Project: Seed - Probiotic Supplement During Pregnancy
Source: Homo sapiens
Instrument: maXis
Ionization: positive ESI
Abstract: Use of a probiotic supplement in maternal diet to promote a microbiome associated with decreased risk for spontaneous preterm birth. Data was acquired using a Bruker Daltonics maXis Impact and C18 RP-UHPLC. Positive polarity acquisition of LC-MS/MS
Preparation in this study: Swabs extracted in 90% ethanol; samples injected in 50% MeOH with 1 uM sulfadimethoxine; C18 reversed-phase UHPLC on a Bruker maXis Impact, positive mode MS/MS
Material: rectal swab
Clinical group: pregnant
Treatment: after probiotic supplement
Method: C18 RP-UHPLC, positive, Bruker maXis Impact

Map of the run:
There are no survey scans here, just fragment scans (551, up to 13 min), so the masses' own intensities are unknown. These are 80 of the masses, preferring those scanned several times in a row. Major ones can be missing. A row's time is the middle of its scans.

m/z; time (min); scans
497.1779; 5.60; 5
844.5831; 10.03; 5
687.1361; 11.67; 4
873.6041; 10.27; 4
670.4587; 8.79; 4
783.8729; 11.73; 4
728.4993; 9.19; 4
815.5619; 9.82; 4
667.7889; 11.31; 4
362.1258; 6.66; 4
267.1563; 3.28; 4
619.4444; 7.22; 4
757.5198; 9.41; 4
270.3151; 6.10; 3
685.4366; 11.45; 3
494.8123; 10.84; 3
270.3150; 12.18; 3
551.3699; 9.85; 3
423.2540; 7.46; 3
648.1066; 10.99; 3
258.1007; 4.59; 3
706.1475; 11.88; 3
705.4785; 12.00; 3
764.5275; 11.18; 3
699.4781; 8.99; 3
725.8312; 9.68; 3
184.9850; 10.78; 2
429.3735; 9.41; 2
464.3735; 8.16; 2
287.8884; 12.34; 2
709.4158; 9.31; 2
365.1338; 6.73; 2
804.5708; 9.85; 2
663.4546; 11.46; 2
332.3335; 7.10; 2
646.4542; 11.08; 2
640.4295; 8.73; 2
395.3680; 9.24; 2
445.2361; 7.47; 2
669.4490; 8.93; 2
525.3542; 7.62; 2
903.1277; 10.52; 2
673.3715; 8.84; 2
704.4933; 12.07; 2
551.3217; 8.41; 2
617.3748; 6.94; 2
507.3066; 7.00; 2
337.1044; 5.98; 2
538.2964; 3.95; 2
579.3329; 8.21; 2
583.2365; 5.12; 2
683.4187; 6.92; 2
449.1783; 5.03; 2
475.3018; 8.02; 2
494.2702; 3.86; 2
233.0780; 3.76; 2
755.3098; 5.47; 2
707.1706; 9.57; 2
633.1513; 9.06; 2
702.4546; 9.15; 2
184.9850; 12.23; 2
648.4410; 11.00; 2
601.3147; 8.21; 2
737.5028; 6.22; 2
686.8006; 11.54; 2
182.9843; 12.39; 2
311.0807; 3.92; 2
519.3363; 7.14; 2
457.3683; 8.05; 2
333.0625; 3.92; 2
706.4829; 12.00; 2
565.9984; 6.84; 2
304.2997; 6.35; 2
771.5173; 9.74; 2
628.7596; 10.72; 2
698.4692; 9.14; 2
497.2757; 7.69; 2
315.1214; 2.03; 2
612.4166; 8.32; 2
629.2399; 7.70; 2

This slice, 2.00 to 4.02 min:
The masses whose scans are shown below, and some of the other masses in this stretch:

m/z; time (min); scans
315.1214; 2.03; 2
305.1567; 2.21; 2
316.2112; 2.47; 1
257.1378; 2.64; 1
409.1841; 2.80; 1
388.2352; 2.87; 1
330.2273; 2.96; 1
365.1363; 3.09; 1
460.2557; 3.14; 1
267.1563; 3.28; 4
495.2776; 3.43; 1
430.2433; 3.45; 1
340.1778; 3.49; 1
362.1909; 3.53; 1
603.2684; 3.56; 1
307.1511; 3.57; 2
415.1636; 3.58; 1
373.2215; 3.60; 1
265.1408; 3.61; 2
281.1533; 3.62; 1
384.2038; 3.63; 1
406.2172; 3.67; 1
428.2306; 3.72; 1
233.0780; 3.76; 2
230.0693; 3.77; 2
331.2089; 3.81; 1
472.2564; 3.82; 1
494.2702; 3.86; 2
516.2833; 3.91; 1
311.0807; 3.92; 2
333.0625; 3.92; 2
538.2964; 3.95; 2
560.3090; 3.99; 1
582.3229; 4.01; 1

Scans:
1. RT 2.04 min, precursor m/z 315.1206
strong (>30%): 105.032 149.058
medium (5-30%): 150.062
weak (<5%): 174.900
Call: Likely Diethylene glycol dibenzoate, O=C(OCCOCCOC(=O)c1ccccc1)c1ccccc1 (C18H18O5, [M+H]+). A better scan would help confirm this.
Structure candidates for C18H18O5 [M+H]+, most likely first: Diethylene glycol dibenzoate, O=C(OCCOCCOC(=O)c1ccccc1)c1ccccc1 (82%) | other (18%)
Assigned peaks: 105.032 = C7H5O+ benzoyl | 149.058 = C9H9O2+

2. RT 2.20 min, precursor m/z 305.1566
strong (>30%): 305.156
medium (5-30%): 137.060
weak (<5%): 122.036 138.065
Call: Likely Hexaethylene glycol, OCCOCCOCCOCCOCCOCCO (C12H26O7, [M+Na]+). Another ion of the same compound would help confirm this.
Assigned peaks: 137.060 = C8H9O2+ | 305.156 = C12H26NaO7+ (precursor)

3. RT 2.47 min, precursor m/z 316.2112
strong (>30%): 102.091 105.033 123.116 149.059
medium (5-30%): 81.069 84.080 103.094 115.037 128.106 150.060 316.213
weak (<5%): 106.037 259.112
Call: Ion C16H30NO5+, likely [M+H]+ of C16H29NO5; structure open. Class: Fatty Acyls.
Structure candidates for C16H29NO5 [M+H]+, most likely first: COC(=O)CCC(=O)OCCN1C(C)(C)CC(O)CC1(C)C (21%) | COC(=O)CCC(=O)OC1CC(C)(C)N(CCO)C(C)(C)C1 (in silico) (6%) | other (73%)
Assigned peaks: 81.069 = C6H9+ | 84.080 = C5H10N+ | 102.091 = C5H12NO+ | 105.033 = C7H5O+ | 123.116 = C9H15+ | 128.106 = C7H14NO+ | 149.059 = C9H9O2+ | 316.213 = C16H30NO5+ (precursor)

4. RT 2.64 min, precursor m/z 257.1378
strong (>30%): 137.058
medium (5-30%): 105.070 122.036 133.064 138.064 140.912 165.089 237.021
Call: [M+H]+ of C13H20O5; best candidate, uncertain: 2-[4-(3-Hydroxypropyl)-2-methoxyphenoxy]-1,3-propanediol, COc1cc(CCCO)ccc1OC(CO)CO.
Structure candidates for C13H20O5 [M+H]+, most likely first: 2-[4-(3-Hydroxypropyl)-2-methoxyphenoxy]-1,3-propanediol, COc1cc(CCCO)ccc1OC(CO)CO (62%) | other (38%)
Assigned peaks: 105.070 = C8H9+ | 133.064 = C9H9O+ | 137.058 = C8H9O2+ | 165.089 = C10H13O2+ loss of C3H8O3

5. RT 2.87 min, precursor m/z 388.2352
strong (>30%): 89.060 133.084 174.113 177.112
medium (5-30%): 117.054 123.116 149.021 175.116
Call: By mass alone: 117.054 C5H9O3+, 89.060 C4H9O2+.

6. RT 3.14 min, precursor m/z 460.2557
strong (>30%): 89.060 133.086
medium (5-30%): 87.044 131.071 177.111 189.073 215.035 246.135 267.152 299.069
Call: By mass alone: 89.060 C4H9O2+, 87.044 C4H7O2+.

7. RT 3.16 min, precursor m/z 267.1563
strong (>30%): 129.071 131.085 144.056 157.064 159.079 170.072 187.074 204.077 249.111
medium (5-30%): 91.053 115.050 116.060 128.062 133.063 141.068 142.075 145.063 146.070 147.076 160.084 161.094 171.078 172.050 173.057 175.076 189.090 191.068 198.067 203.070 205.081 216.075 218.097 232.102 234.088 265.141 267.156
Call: Ion formula probably C15H23O4+. A better scan would help confirm this. Some main peaks are unassigned, so the spectrum may be mixed.

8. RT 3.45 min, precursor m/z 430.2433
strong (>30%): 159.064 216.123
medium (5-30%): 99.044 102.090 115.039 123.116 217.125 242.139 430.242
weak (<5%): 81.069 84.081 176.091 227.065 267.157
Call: Likely COC(=O)CCC(=O)OCCN1C(C)(C)CC(OC(=O)CCC(=O)OC)CC1(C)C (C21H35NO8, [M+H]+). Class: Carboxylic acids and derivatives.
Structure candidates for C21H35NO8 [M+H]+, most likely first: COC(=O)CCC(=O)OCCN1C(C)(C)CC(OC(=O)CCC(=O)OC)CC1(C)C (78%) | other (22%)
Assigned peaks: 99.044 = C5H7O2+ | 102.090 = C5H12NO+ | 115.039 = C5H7O3+ | 123.116 = C9H15+ | 159.064 = C7H11O4+ | 216.123 = C10H18NO4+ | 242.139 = C12H20NO4+ | 430.242 = C21H36NO8+ (precursor)

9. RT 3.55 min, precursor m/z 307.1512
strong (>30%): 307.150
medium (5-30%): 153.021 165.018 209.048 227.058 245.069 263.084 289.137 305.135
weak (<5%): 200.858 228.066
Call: Ion formula probably C15H24NaO5+. A better scan would help confirm this.

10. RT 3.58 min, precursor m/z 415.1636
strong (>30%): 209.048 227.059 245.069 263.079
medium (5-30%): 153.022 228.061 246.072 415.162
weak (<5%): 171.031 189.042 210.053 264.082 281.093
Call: Reads as calcium adduct ion (CaC18H31O8+). A better scan would help confirm this.

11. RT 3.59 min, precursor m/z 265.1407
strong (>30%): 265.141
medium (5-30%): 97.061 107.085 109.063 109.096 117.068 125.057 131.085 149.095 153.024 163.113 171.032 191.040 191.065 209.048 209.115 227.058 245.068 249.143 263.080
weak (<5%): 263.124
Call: Ion formula probably C15H21O4+. A better scan would help confirm this.

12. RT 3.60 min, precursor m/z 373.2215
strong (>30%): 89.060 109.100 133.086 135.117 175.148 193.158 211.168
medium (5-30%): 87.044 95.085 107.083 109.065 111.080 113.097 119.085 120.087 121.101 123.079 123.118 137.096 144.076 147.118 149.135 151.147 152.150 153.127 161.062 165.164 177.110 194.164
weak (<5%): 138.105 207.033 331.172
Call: Ion C19H33O7+, likely [M+H]+ of C19H32O7; structure open. A better scan would help confirm this.
Structure candidates for C19H32O7 [M+H]+, most likely first: CC1=CC(=O)CC(C)(C)C1CCC(C)OC1OC(CO)C(O)C(O)C1O (11%) | other (89%)
Assigned peaks: 87.044 = C4H7O2+ | 89.060 = C4H9O2+ | 95.085 = C7H11+ | 109.065 = C7H9O+ | 109.100 = C8H13+ | 111.080 = C7H11O+ | 113.097 = C7H13O+ | 119.085 = C9H11+ | 121.101 = C9H13+ | 123.079 = C8H11O+ | 123.118 = C9H15+ | 133.086 = C6H13O3+ | 135.117 = C10H15+ | 137.096 = C9H13O+ | 147.118 = C11H15+ | 151.147 = C11H19+ | 153.127 = C10H17O+ | 161.062 = C10H9O2+ | 165.164 = C12H21+ | 175.148 = C13H19+ | 193.158 = C13H21O+ | 211.168 = C13H23O2+ | 331.172 = C16H27O7+ loss of C3H6

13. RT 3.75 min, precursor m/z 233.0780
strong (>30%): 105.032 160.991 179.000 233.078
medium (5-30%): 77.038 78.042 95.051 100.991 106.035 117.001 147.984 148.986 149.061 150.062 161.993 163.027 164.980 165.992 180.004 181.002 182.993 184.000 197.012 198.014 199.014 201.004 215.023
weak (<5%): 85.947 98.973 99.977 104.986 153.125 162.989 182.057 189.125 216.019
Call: Ion formula C11H14NaO4+; adduct and structure open. Some main peaks are unassigned, so the spectrum may be mixed.

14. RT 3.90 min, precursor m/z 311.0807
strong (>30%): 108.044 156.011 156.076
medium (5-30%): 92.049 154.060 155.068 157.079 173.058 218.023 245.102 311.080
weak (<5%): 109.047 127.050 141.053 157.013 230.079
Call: Likely Sulfadimethoxine, COc1cc(NS(=O)(=O)c2ccc(N)cc2)nc(OC)n1 (C12H14N4O4S, [M+H]+).
Structure candidates for C12H14N4O4S [M+H]+, most likely first: Sulfadimethoxine, COc1cc(NS(=O)(=O)c2ccc(N)cc2)nc(OC)n1 (79%) | sulphamoprine, COc1cc(OC)nc(NS(=O)(=O)c2ccc(N)cc2)n1 (9%) | Sulfadoxine, COc1ncnc(NS(=O)(=O)c2ccc(N)cc2)c1OC (5%) | other (7%)
Assigned peaks: 92.049 = C6H6N+ | 108.044 = C6H6NO+ | 127.050 = C5H7N2O2+ | 154.060 = C6H8N3O2+ | 156.011 = C6H6NO2S+ | 156.076 = C6H10N3O2+ | 173.058 = C6H9N2O4+ | 218.023 = C6H8N3O4S+ loss of C6H7N | 245.102 = C12H13N4O2+ loss of H2O2S | 311.080 = C12H15N4O4S+ (precursor)

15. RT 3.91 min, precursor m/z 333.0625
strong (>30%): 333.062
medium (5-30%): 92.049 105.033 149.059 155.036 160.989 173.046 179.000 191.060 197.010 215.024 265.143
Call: Elutes with scan 14, and the two masses fit one molecule, C12H14N4O4S, as [M+H]+ there and [M+Na]+ here. Likely Sulfadimethoxine, COc1cc(NS(=O)(=O)c2ccc(N)cc2)nc(OC)n1 (C12H14N4O4S, [M+Na]+). Another ion of the same compound would help confirm this.
Assigned peaks: 92.049 = C6H6N+ | 105.033 = C7H5O+ | 179.000 = C4H4N4NaOS+ | 333.062 = C12H14N4NaO4S+ (precursor)

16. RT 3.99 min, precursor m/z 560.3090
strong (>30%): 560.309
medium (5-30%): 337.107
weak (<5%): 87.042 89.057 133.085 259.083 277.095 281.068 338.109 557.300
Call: Ion formula probably C27H46NO11+. A better scan would help confirm this.

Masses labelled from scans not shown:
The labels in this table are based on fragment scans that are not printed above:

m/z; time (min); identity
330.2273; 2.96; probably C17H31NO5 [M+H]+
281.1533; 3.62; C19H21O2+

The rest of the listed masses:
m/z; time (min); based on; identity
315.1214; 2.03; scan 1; likely Diethylene glycol dibenzoate, C18H18O5 [M+H]+, usually a lab contaminant
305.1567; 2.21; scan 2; likely Hexaethylene glycol, C12H26O7 [M+Na]+, usually a lab contaminant
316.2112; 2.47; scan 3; probably C16H29NO5 [M+H]+
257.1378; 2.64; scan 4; tentatively 2-[4-(3-Hydroxypropyl)-2-methoxyphenoxy]-1,3-propanediol, C13H20O5 [M+H]+
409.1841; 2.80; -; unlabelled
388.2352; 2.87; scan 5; unlabelled
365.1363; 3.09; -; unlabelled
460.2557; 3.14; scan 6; unlabelled
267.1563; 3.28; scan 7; tentatively C15H23O4+ (the spectrum may be mixed)
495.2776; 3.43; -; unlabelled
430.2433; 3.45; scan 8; likely COC(=O)CCC(=O)OCCN1C(C)(C)CC(OC(=O)CCC(=O)OC)CC1(C)C, C21H35NO8 [M+H]+, usually a lab contaminant
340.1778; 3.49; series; likely an ethoxylated polymer, in a series 44.026 Da apart in neutral mass
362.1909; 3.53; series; likely an ethoxylated polymer, in a series 44.026 Da apart in neutral mass
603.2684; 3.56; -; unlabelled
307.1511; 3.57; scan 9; tentatively C15H24NaO5+
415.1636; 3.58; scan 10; probably a calcium adduct ion
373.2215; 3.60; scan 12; probably C19H32O7 [M+H]+
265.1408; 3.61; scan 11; tentatively C15H21O4+
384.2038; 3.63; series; likely an ethoxylated polymer, in a series 44.026 Da apart in neutral mass
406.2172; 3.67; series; likely an ethoxylated polymer, in a series 44.026 Da apart in neutral mass
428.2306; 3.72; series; likely an ethoxylated polymer, in a series 44.026 Da apart in neutral mass
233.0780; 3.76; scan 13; probably C11H14NaO4+ (the spectrum may be mixed)
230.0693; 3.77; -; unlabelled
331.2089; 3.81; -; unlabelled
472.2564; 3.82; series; likely an ethoxylated polymer, in a series 44.026 Da apart in neutral mass
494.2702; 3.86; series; likely an ethoxylated polymer, in a series 44.026 Da apart in neutral mass
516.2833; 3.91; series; likely an ethoxylated polymer, in a series 44.026 Da apart in neutral mass
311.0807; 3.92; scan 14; likely Sulfadimethoxine, C12H14N4O4S [M+H]+, often an added standard
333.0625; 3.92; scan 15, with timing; probably [M+Na]+ of the molecule that gives 311.0807 (likely Sulfadimethoxine), often an added standard
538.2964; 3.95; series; likely an ethoxylated polymer, in a series 44.026 Da apart in neutral mass
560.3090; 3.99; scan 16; tentatively C27H46NO11+, in a PEG-type series, so probably a contaminant
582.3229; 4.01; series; likely an ethoxylated polymer, in a series 44.026 Da apart in neutral mass

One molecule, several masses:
- At 3.92 min, 2 masses probably come from one molecule, likely Sulfadimethoxine (C12H14N4O4S), often an added standard: 311.0807 [M+H]+ and 333.0625 [M+Na]+.